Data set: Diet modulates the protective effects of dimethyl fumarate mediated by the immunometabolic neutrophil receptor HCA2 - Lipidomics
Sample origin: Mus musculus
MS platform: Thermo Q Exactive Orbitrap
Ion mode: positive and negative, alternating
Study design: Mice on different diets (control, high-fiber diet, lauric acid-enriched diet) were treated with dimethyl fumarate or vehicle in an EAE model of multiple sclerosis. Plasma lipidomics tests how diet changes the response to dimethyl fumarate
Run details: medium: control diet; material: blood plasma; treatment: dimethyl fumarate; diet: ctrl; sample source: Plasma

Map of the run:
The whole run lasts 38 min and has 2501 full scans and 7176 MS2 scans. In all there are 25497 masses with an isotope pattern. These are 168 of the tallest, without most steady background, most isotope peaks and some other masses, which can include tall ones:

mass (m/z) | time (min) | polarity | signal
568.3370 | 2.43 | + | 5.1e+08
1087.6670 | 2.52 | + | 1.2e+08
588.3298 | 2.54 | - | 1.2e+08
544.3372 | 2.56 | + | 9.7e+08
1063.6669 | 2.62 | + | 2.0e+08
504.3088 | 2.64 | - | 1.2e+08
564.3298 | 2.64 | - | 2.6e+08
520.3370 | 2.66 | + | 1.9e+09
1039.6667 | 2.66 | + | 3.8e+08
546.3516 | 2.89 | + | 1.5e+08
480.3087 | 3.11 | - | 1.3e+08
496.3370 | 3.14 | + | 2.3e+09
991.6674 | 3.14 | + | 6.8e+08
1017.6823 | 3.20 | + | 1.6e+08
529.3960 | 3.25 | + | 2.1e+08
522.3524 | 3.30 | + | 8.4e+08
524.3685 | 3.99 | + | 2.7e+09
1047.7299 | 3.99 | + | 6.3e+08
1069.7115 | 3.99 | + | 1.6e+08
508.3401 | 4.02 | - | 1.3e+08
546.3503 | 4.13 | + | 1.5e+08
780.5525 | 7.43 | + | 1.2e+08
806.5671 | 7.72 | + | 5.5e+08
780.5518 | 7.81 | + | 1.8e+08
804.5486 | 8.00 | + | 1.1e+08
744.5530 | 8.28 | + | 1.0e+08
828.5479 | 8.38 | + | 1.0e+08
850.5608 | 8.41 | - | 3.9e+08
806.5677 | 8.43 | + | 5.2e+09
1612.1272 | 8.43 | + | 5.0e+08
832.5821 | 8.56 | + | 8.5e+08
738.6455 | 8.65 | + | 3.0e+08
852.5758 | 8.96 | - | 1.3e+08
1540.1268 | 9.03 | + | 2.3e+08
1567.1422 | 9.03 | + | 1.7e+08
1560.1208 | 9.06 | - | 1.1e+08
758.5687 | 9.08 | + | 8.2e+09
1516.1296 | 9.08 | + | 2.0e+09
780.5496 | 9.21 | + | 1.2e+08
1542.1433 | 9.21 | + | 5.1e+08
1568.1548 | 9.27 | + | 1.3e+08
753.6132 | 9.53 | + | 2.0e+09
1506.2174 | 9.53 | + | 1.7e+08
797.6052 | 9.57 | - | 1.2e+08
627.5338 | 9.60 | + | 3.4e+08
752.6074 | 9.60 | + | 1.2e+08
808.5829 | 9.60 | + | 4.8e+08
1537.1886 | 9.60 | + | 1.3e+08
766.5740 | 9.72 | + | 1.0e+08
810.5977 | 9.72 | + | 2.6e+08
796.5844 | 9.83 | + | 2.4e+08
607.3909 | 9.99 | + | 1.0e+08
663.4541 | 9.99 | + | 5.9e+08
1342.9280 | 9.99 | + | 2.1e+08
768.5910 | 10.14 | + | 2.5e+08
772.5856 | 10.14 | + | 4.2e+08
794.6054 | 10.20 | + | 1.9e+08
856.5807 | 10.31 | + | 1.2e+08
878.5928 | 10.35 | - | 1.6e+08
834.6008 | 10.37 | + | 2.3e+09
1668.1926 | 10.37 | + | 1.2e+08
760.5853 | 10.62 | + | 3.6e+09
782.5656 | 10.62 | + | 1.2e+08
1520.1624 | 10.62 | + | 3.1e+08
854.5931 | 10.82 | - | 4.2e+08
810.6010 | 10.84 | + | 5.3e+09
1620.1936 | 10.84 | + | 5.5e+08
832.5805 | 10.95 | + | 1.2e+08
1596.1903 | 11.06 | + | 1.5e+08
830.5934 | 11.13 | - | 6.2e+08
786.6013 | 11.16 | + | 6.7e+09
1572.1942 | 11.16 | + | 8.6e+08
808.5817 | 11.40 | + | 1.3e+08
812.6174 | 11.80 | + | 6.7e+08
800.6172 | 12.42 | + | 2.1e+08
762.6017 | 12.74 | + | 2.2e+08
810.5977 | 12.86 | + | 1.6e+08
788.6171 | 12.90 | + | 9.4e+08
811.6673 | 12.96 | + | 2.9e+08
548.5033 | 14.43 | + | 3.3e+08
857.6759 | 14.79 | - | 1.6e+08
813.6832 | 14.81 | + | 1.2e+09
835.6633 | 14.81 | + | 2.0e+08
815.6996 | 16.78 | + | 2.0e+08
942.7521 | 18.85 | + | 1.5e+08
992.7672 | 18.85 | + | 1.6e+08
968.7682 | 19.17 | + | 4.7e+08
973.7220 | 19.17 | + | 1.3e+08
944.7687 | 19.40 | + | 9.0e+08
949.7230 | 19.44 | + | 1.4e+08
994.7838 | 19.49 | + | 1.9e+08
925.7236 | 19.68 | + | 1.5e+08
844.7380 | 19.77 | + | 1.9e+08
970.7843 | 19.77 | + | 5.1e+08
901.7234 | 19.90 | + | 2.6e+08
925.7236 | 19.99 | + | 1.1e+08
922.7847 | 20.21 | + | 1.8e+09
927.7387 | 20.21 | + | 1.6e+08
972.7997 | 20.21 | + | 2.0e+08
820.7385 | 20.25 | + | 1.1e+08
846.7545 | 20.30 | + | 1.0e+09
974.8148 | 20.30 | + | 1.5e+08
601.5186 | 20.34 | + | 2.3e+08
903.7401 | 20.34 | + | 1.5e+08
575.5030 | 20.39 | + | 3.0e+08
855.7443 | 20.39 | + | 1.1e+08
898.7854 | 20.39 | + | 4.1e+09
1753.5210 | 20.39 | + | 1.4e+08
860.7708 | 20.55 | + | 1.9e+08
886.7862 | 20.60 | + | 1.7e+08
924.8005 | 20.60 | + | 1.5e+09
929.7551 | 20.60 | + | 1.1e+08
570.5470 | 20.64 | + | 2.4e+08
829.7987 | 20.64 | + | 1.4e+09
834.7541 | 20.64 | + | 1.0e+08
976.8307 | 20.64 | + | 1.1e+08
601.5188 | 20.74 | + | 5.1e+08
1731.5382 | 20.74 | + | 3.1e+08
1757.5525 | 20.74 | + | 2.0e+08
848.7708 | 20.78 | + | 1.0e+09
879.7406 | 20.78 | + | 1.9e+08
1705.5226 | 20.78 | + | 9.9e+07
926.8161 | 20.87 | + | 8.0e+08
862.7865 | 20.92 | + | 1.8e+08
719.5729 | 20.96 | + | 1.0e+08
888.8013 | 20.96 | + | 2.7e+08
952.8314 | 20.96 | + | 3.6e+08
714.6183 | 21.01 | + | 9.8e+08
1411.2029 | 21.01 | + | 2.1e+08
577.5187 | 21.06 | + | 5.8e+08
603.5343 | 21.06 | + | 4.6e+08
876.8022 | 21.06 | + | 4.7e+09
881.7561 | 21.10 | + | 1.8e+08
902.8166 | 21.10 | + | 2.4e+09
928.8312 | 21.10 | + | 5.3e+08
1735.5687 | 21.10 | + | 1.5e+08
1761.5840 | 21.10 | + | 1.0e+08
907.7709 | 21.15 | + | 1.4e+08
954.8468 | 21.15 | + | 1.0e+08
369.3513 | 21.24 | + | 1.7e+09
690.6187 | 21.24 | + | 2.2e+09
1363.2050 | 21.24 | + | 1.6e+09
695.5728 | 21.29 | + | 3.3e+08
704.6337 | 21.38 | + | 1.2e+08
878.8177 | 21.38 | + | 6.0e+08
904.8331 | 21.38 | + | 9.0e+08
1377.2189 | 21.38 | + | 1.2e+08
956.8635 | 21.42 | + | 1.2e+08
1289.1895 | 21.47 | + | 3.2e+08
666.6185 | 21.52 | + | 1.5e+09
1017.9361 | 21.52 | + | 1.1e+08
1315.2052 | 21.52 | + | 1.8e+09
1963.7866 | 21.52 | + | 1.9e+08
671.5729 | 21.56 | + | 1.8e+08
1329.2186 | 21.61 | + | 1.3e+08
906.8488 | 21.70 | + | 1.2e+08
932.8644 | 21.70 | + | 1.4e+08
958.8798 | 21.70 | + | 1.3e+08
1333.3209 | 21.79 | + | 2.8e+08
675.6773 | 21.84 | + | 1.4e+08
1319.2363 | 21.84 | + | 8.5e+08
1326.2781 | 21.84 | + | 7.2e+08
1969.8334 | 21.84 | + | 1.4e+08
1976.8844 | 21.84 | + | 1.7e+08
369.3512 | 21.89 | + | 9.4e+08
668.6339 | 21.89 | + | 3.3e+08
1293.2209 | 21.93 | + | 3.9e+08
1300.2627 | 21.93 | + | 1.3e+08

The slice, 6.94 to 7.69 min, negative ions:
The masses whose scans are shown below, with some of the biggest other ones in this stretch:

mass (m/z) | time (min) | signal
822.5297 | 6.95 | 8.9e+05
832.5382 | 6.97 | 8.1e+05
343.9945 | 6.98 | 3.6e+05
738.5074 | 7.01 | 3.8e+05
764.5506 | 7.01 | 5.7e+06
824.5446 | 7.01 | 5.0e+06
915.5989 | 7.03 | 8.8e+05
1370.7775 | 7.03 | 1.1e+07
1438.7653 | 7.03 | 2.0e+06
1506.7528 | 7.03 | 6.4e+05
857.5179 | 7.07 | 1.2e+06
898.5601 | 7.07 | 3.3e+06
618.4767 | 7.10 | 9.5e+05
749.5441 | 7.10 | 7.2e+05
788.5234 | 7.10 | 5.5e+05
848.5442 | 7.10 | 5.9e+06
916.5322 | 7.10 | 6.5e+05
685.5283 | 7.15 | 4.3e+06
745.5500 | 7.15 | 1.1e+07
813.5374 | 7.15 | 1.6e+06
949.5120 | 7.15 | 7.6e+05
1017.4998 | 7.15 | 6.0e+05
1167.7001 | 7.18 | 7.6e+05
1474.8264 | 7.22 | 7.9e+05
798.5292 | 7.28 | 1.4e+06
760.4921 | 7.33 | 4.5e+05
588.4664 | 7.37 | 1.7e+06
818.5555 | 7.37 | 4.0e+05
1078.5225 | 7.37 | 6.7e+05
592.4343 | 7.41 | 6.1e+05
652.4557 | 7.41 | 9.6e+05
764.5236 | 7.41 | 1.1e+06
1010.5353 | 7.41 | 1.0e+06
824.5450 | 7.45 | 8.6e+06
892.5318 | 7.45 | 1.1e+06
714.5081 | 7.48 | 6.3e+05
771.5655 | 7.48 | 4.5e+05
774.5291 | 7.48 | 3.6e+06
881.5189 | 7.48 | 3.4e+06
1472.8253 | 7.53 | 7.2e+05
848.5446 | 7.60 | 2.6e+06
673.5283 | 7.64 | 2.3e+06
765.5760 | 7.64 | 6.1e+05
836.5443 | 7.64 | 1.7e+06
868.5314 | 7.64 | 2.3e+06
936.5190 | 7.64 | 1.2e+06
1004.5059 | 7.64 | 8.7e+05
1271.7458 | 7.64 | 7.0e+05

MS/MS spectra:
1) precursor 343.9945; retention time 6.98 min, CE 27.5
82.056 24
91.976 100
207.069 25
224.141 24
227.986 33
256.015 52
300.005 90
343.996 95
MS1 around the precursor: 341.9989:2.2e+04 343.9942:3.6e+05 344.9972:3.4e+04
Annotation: Losses from the precursor: CO2 to 300.005. Formula candidates: C8H12NO10P2-, score 0.68. If right, neutral C8H13NO10P2, [M-H]-. If C8H12NO10P2-: fragments: 300.005 C7H12NO8P2-, 256.015 C6H12NO6P2-, 227.986 C4H8NO6P2-. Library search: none.

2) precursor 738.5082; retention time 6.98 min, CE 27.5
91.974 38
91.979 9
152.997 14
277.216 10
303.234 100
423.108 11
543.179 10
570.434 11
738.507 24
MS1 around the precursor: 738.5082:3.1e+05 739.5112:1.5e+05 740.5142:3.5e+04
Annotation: C41H73NO8P-; most likely C41H74NO8P as [M-H]-. No structure assigned. Confidence 0.92. Likely class: Glycerophospholipids.
Chance of each structure for C41H74NO8P [M-H]-:
  CCC=CCC=CCC=CCC=CCCCCCCC(=O)OC(COC(=O)CCCCCCCCCCCCC)COP(=O)(O)OCCN(C)C, p=26%
  CCC=CCC=CCC=CCC=CCCCCCCC(=O)OCC(COP(=O)(O)OCCN(C)C)OC(=O)CCCCCCCCCCCCC, p=20%
  other, p=54%
Peak formulas, by exact mass:
  738.507 precursor
  303.234 C20H31O2-
  277.216 C18H29O2-
  152.997 C3H6O5P-

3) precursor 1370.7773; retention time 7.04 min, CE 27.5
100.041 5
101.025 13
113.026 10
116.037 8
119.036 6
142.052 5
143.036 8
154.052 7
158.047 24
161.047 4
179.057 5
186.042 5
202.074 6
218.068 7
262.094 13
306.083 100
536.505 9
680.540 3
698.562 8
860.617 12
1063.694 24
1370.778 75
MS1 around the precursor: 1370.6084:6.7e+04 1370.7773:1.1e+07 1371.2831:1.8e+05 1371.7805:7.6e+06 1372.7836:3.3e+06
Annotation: Tentatively CCCCCCCCCCCCCC=CC(O)C(COC1OC(CO)C(OC2OC(CO)C(OC3OC(CO)C(O)C(O)C3NC(C)=O)C(OC3(C(=O)O)CC(O)C(NC(=O)CO)C(C(O)C(O)CO)O3)C2O)C(O)C1O)NC(=O)CCCCCCCCCCCCCCC or a related isomer (C65H117N3O27, [M-H]-). Confidence 0.52.
Chance of each structure for C65H117N3O27 [M-H]-:
  CCCCCCCCCCCCCC=CC(O)C(COC1OC(CO)C(OC2OC(CO)C(OC3OC(CO)C(O)C(O)C3NC(C)=O)C(OC3(C(=O)O)CC(O)C(NC(=O)CO)C(C(O)C(O)CO)O3)C2O)C(O)C1O)NC(=O)CCCCCCCCCCCCCCC, p=41%
  GM2 t18:0/16:1, CCCCCCC=CCCCCCCCC(=O)NC(COC1OC(CO)C(OC2OC(CO)C(OC3OC(CO)C(O)C(O)C3NC(C)=O)C(OC3(C(=O)O)CC(O)C(NC(C)=O)C(C(O)C(O)CO)O3)C2O)C(O)C1O)C(O)C(O)CCCCCCCCCCCCCC, p=8%
  other, p=51%
Peak formulas, by exact mass:
  1370.778 precursor
  860.617 C46H86NO13-
  306.083 C11H16NO9-
  262.094 C10H16NO7-
  218.068 C8H12NO6-
  202.074 C8H12NO5-
  186.042 C7H8NO5-
  179.057 C6H11O6-
  161.047 C6H9O5-
  158.047 C6H8NO4-
  154.052 C7H8NO3-
  143.036 C6H7O4-
  142.052 C6H8NO3-
  119.036 C4H7O4-
  116.037 C4H6NO3-
  113.026 C5H5O3-
  101.025 C4H5O3-
  100.041 C4H6NO2-

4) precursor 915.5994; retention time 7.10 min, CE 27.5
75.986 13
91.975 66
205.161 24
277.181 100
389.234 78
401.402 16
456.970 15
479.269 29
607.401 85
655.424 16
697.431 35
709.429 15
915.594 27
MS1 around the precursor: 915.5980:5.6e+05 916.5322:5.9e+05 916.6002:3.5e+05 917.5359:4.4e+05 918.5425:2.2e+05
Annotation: Tentatively CC(C)(C)c1cc(CCC(=O)OCC(CO)(COC(=O)CCc2cc(C(C)(C)C)c(O)c(C(C)(C)C)c2)COC(=O)CCc2cc(C(C)(C)C)c(O)c(C(C)(C)C)c2)cc(C(C)(C)C)c1O or a related isomer (C56H84O10, [M-H]-). Confidence 0.52. Likely class: Benzene and substituted derivatives.
Chance of each structure for C56H84O10 [M-H]-:
  CC(C)(C)c1cc(CCC(=O)OCC(CO)(COC(=O)CCc2cc(C(C)(C)C)c(O)c(C(C)(C)C)c2)COC(=O)CCc2cc(C(C)(C)C)c(O)c(C(C)(C)C)c2)cc(C(C)(C)C)c1O, p=36%
  other, p=64%
Peak formulas, by exact mass:
  915.594 precursor
  709.429 C42H61O9-
  697.431 C41H61O9-
  655.424 C39H59O8-
  607.401 C38H55O6-
  479.269 C26H39O8-
  401.402 C25H53O3-
  389.234 C23H33O5-
  277.181 C17H25O3-
  205.161 C14H21O-

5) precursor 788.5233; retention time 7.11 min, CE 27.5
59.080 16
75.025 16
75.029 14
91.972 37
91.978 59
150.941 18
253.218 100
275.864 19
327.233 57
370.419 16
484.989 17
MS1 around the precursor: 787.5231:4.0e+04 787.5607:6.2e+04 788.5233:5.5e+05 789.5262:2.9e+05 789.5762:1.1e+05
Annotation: C45H75NO8P-; most likely C45H76NO8P as [M-H]-. No structure assigned. Much of the strong signal is not assigned to this ion.

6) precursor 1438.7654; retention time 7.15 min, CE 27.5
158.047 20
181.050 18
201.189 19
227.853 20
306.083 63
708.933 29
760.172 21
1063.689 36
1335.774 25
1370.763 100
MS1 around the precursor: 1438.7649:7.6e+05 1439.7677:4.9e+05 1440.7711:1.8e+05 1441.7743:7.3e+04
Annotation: Appears at about the same time as scan 3, and together they fit one molecule, C65H117N3O27, as [M-H]- there and [M-H+HCOONa]- here. So this ion is probably C66H117N3NaO29-.

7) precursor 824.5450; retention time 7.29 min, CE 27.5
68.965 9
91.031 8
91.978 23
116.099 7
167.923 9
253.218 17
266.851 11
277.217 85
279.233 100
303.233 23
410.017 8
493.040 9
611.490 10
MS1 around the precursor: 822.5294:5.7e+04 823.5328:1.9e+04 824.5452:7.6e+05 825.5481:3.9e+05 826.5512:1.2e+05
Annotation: [M+HCOO]- of PC 36:5, C44H78NO8P. Confidence 0.95.
Peak formulas, by exact mass:
  303.233 C20H31O2-
  279.233 C18H31O2-
  277.217 C18H29O2-
  253.218 C16H29O2-

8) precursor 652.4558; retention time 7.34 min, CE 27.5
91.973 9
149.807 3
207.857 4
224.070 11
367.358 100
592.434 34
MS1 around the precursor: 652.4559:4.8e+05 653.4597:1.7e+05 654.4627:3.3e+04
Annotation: Lipid: LPC 24:0 (C32H66NO7P, [M+HCOO]-). Branching and the place of the chain on the backbone are not determined.
Peak formulas, by exact mass:
  592.434 C31H63NO7P-
  367.358 C24H47O2-
  224.070 C7H15NO5P-

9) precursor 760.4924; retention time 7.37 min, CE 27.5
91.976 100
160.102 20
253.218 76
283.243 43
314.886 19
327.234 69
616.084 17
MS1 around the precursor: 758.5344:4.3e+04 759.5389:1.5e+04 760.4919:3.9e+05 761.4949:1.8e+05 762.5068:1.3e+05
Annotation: [M-H]- of PE 38:7, C43H72NO8P. Confidence 0.97.
Peak formulas, by exact mass:
  283.243 C21H31-
  253.218 C16H29O2-

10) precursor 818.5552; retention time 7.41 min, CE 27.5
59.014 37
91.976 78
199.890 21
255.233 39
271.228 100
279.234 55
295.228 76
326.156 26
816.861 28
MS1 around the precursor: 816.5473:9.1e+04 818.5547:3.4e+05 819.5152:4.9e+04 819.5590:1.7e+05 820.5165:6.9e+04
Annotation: Tentatively the lipid PC 34:2;O (C42H80NO9P, [M+HCOO]-). A better scan would help confirm this. Confidence 0.66.
Peak formulas, by exact mass:
  295.228 C18H31O3-
  279.234 C18H31O2-
  271.228 C16H31O3-
  255.233 C16H31O2-
  59.014 C2H3O2-

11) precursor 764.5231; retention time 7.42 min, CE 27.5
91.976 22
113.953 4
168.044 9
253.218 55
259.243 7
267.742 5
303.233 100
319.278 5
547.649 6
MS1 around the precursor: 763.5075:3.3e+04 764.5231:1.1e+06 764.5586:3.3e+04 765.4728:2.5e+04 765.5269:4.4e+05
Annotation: C43H75NO8P-; most likely C43H76NO8P as [M-H]-. No structure assigned. Confidence 0.97. Likely class: Glycerophospholipids.
Chance of each structure for C43H76NO8P [M-H]-:
  CCCCCC=CCC=CCC=CCC=CCCCC(=O)OC(COC(=O)CCCCCCCC=CCCCCCC)COP(=O)(O)OCCN(C)C, p=29%
  CCCCCC=CCC=CCC=CCC=CCCCC(=O)OCC(COP(=O)(O)OCCN(C)C)OC(=O)CCCCCCCC=CCCCCCC, p=17%
  other, p=54%
Peak formulas, by exact mass:
  303.233 C20H31O2-
  259.243 C19H31-
  253.218 C16H29O2-
  168.044 C4H11NO4P-

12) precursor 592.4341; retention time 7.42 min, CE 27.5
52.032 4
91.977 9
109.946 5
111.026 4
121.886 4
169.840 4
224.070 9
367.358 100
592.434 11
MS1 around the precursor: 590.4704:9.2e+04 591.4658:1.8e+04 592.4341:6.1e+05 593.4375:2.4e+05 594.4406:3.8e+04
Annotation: Appears at about the same time as scan 8, which has this ion among its fragments, so it may be a piece formed before the scan. From this scan alone: Best ion formula, uncertain: C31H63NO7P-. Confidence 0.60.
Chance of each structure for C31H64NO7P [M-H]-:
  CCCCCCCCCCCCCCCCCCCCCCCC(=O)OCC(O)COP(=O)(O)OCCN(C)C, p=42%
  other, p=58%
Peak formulas, by exact mass:
  592.434 precursor
  367.358 C24H47O2-
  224.070 C7H15NO5P-

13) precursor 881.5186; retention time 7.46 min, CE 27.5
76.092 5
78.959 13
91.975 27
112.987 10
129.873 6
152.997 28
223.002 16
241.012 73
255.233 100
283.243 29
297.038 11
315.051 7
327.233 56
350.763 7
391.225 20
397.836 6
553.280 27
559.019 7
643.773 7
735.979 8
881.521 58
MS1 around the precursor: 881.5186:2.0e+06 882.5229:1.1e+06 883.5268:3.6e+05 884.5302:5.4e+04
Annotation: Lipid: PI 16:0_22:6 (C47H79O13P, [M-H]-). Double-bond positions are not determined.
Peak formulas, by exact mass:
  881.521 precursor
  553.280 C25H46O11P-
  391.225 C19H36O6P-
  297.038 C9H14O9P-
  283.243 C21H31-
  255.233 C16H31O2-
  241.012 C6H10O8P-
  223.002 C6H8O7P-
  152.997 C3H6O5P-
  112.987 C4HO4-
  78.959 O3P-

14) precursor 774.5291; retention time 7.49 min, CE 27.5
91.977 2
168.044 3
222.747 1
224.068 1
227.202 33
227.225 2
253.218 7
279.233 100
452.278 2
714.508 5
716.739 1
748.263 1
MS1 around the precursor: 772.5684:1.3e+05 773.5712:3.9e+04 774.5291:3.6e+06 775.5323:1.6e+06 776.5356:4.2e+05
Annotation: The fragments point to phosphatidylcholine: PC 14:0_18:2, C40H76NO8P, [M+HCOO]-. Double-bond positions are not determined.
Peak formulas, by exact mass:
  714.508 C39H73NO8P-
  279.233 C18H31O2-
  253.218 C16H29O2-
  227.202 C14H27O2-

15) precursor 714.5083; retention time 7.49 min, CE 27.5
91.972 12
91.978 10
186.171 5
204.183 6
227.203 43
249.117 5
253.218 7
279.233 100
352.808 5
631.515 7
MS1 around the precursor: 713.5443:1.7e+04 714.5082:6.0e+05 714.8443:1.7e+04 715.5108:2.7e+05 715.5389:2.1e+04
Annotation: C39H73NO8P-; most likely C39H74NO8P as [M-H]-. No structure assigned. Confidence 0.96. Likely class: Glycerophospholipids.
Chance of each structure for C39H74NO8P [M-H]-:
  CCCCCC=CCC=CCCCCCCCC(=O)OC(COC(=O)CCCCCCCCCCCCC)COP(=O)(O)OCCN(C)C, p=26%
  CCCCCC=CCC=CCCCCCCCC(=O)OCC(COP(=O)(O)OCCN(C)C)OC(=O)CCCCCCCCCCCCC, p=22%
  other, p=52%
Peak formulas, by exact mass:
  279.233 C18H31O2-
  253.218 C16H29O2-
  227.203 C14H27O2-

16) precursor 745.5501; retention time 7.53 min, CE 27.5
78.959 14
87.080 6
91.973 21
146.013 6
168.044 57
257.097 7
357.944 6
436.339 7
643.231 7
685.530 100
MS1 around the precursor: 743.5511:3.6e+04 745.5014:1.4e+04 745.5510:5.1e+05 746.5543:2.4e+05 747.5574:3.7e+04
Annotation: Level 3: SM 34:2;O2 | C39H77N2O6P | [M+HCOO]-. Sum composition; the individual chains are not resolved.
Peak formulas, by exact mass:
  685.530 C38H74N2O6P-
  168.044 C4H11NO4P-
  78.959 O3P-

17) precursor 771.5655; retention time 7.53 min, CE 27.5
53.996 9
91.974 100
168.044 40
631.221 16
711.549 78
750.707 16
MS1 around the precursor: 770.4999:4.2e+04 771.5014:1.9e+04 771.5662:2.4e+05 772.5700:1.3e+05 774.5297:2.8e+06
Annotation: Fragments are those of a sphingomyelin. Mass fits SM 36:3;O2, C41H79N2O6P, as [M+HCOO]-.
Peak formulas, by exact mass:
  711.549 C40H76N2O6P-
  168.044 C4H11NO4P-

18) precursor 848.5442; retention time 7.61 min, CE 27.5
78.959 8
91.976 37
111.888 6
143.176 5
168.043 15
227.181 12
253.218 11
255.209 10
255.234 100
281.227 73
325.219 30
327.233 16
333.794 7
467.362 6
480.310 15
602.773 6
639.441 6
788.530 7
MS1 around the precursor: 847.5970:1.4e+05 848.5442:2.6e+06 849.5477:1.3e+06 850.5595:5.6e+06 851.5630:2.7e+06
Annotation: Probably PC 38:7, C46H78NO8P, as [M+HCOO]-. Confidence 0.80.
Peak formulas, by exact mass:
  788.530 C45H75NO8P-
  639.441 C36H64O7P-
  255.234 C16H31O2-
  253.218 C16H29O2-
  227.181 C17H23-
  168.043 C4H11NO4P-
  78.959 O3P-

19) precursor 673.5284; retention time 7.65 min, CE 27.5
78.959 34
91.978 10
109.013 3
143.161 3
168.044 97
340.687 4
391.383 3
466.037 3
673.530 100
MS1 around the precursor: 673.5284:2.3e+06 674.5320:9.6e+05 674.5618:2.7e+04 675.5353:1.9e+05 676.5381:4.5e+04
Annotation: C37H74N2O6P-; most likely C37H75N2O6P as [M-H]-. No structure assigned. Confidence 0.83.
Peak formulas, by exact mass:
  673.530 precursor
  168.044 C4H11NO4P-
  78.959 O3P-

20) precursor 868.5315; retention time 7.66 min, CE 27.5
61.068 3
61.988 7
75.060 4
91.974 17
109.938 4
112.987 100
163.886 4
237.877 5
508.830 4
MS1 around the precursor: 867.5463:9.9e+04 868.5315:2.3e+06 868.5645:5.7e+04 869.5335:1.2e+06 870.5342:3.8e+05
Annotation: The ion is C44H80NNaO12P-. Another ion of the same compound would help confirm this. Confidence 0.96.

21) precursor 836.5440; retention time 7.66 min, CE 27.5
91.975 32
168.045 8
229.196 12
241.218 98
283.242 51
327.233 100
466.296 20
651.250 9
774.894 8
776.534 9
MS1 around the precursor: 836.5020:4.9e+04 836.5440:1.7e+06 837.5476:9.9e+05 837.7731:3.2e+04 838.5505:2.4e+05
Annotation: The fragments point to phosphatidylcholine: PC 15:0_22:6, C45H78NO8P, [M+HCOO]-.
Peak formulas, by exact mass:
  241.218 C15H29O2-
  229.196 C17H25-

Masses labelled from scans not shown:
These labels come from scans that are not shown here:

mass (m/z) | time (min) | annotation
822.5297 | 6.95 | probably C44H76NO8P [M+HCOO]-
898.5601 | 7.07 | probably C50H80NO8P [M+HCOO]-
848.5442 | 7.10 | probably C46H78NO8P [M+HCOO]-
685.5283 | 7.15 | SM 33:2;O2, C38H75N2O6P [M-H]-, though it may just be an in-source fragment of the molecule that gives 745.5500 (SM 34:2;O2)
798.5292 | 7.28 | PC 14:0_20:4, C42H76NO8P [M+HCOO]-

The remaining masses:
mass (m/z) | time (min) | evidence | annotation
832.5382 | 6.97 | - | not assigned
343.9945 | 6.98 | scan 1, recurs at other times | not assigned (perhaps background, or a peak's tail)
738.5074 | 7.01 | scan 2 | probably C41H74NO8P [M-H]-
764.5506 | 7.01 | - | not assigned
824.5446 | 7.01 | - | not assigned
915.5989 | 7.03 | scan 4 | tentatively CC(C)(C)c1cc(CCC(=O)OCC(CO)(COC(=O)CCc2cc(C(C)(C)C)c(O)c(C(C)(C)C)c2)COC(=O)CCc2cc(C(C)(C)C)c(O)c(C(C)(C)C)c2)cc(C(C)(C)C)c1O or an isomer, C56H84O10 [M-H]-, usually a lab contaminant
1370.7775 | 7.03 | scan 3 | tentatively CCCCCCCCCCCCCC=CC(O)C(COC1OC(CO)C(OC2OC(CO)C(OC3OC(CO)C(O)C(O)C3NC(C)=O)C(OC3(C(=O)O)CC(O)C(NC(=O)CO)C(C(O)C(O)CO)O3)C2O)C(O)C1O)NC(=O)CCCCCCCCCCCCCCC or an isomer, C65H117N3O27 [M-H]-
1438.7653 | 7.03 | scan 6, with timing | probably [M-H+HCOONa]- of the molecule that gives 1370.7775 (C65H117N3O27)
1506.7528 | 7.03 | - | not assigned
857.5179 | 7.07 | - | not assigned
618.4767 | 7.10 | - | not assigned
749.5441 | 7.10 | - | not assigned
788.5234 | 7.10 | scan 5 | probably C45H76NO8P [M-H]- (the spectrum may be mixed)
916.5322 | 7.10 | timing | probably [M+HCOO+HCOONa]- of the molecule that gives 848.5442 (C46H78NO8P)
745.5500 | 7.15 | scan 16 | SM 34:2;O2, C39H77N2O6P [M+HCOO]-
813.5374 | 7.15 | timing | probably [M+HCOO+HCOONa]- of the molecule that gives 745.5500 (SM 34:2;O2)
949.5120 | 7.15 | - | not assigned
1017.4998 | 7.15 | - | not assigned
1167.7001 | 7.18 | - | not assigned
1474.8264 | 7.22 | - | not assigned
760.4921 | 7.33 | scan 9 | PE 38:7, C43H72NO8P [M-H]-
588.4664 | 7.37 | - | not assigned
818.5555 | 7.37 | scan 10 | tentatively PC 34:2;O, C42H80NO9P [M+HCOO]-
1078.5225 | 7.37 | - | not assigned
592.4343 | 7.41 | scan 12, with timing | C31H63NO7P-, probably an in-source fragment of the molecule that gives 652.4557 (LPC 24:0)
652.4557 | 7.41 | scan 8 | LPC 24:0, C32H66NO7P [M+HCOO]-
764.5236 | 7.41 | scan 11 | probably C43H76NO8P [M-H]-
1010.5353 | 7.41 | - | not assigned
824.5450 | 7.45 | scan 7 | PC 36:5, C44H78NO8P [M+HCOO]-
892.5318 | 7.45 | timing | probably [M+HCOO+HCOONa]- of the molecule that gives 824.5450 (PC 36:5)
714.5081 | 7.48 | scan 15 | probably C39H74NO8P [M-H]-
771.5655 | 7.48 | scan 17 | SM 36:3;O2, C41H79N2O6P [M+HCOO]-
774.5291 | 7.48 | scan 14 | PC 14:0_18:2, C40H76NO8P [M+HCOO]-
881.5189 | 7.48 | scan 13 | PI 16:0_22:6, C47H79O13P [M-H]-
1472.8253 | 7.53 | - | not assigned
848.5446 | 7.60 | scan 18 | likely PC 38:7, C46H78NO8P [M+HCOO]-
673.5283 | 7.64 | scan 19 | probably C37H75N2O6P [M-H]-
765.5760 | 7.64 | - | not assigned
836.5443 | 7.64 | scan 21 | PC 15:0_22:6, C45H78NO8P [M+HCOO]-
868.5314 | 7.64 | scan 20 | probably C44H80NNaO12P-
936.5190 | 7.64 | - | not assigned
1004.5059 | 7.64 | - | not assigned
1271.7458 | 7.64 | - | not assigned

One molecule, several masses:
- At 7.03 min, 2 masses probably come from one molecule, tentatively CCCCCCCCCCCCCC=CC(O)C(COC1OC(CO)C(OC2OC(CO)C(OC3OC(CO)C(O)C(O)C3NC(C)=O)C(OC3(C(=O)O)CC(O)C(NC(=O)CO)C(C(O)C(O)CO)O3)C2O)C(O)C1O)NC(=O)CCCCCCCCCCCCCCC or an isomer (C65H117N3O27): 1370.7775 [M-H]- and 1438.7653 [M-H+HCOONa]-.
- At 7.10 min, 2 masses probably come from one molecule, C46H78NO8P: 848.5442 [M+HCOO]- and 916.5322 [M+HCOO+HCOONa]-.
- At 7.15 min, 2 masses probably come from one molecule, SM 34:2;O2 (C39H77N2O6P): 745.5500 [M+HCOO]- and 813.5374 [M+HCOO+HCOONa]-.
- At 7.41 min, 2 masses probably come from one molecule, LPC 24:0 (C32H66NO7P): 652.4557 [M+HCOO]- and 592.4343 fragment.
- At 7.45 min, 2 masses probably come from one molecule, PC 36:5 (C44H78NO8P): 824.5450 [M+HCOO]- and 892.5318 [M+HCOO+HCOONa]-.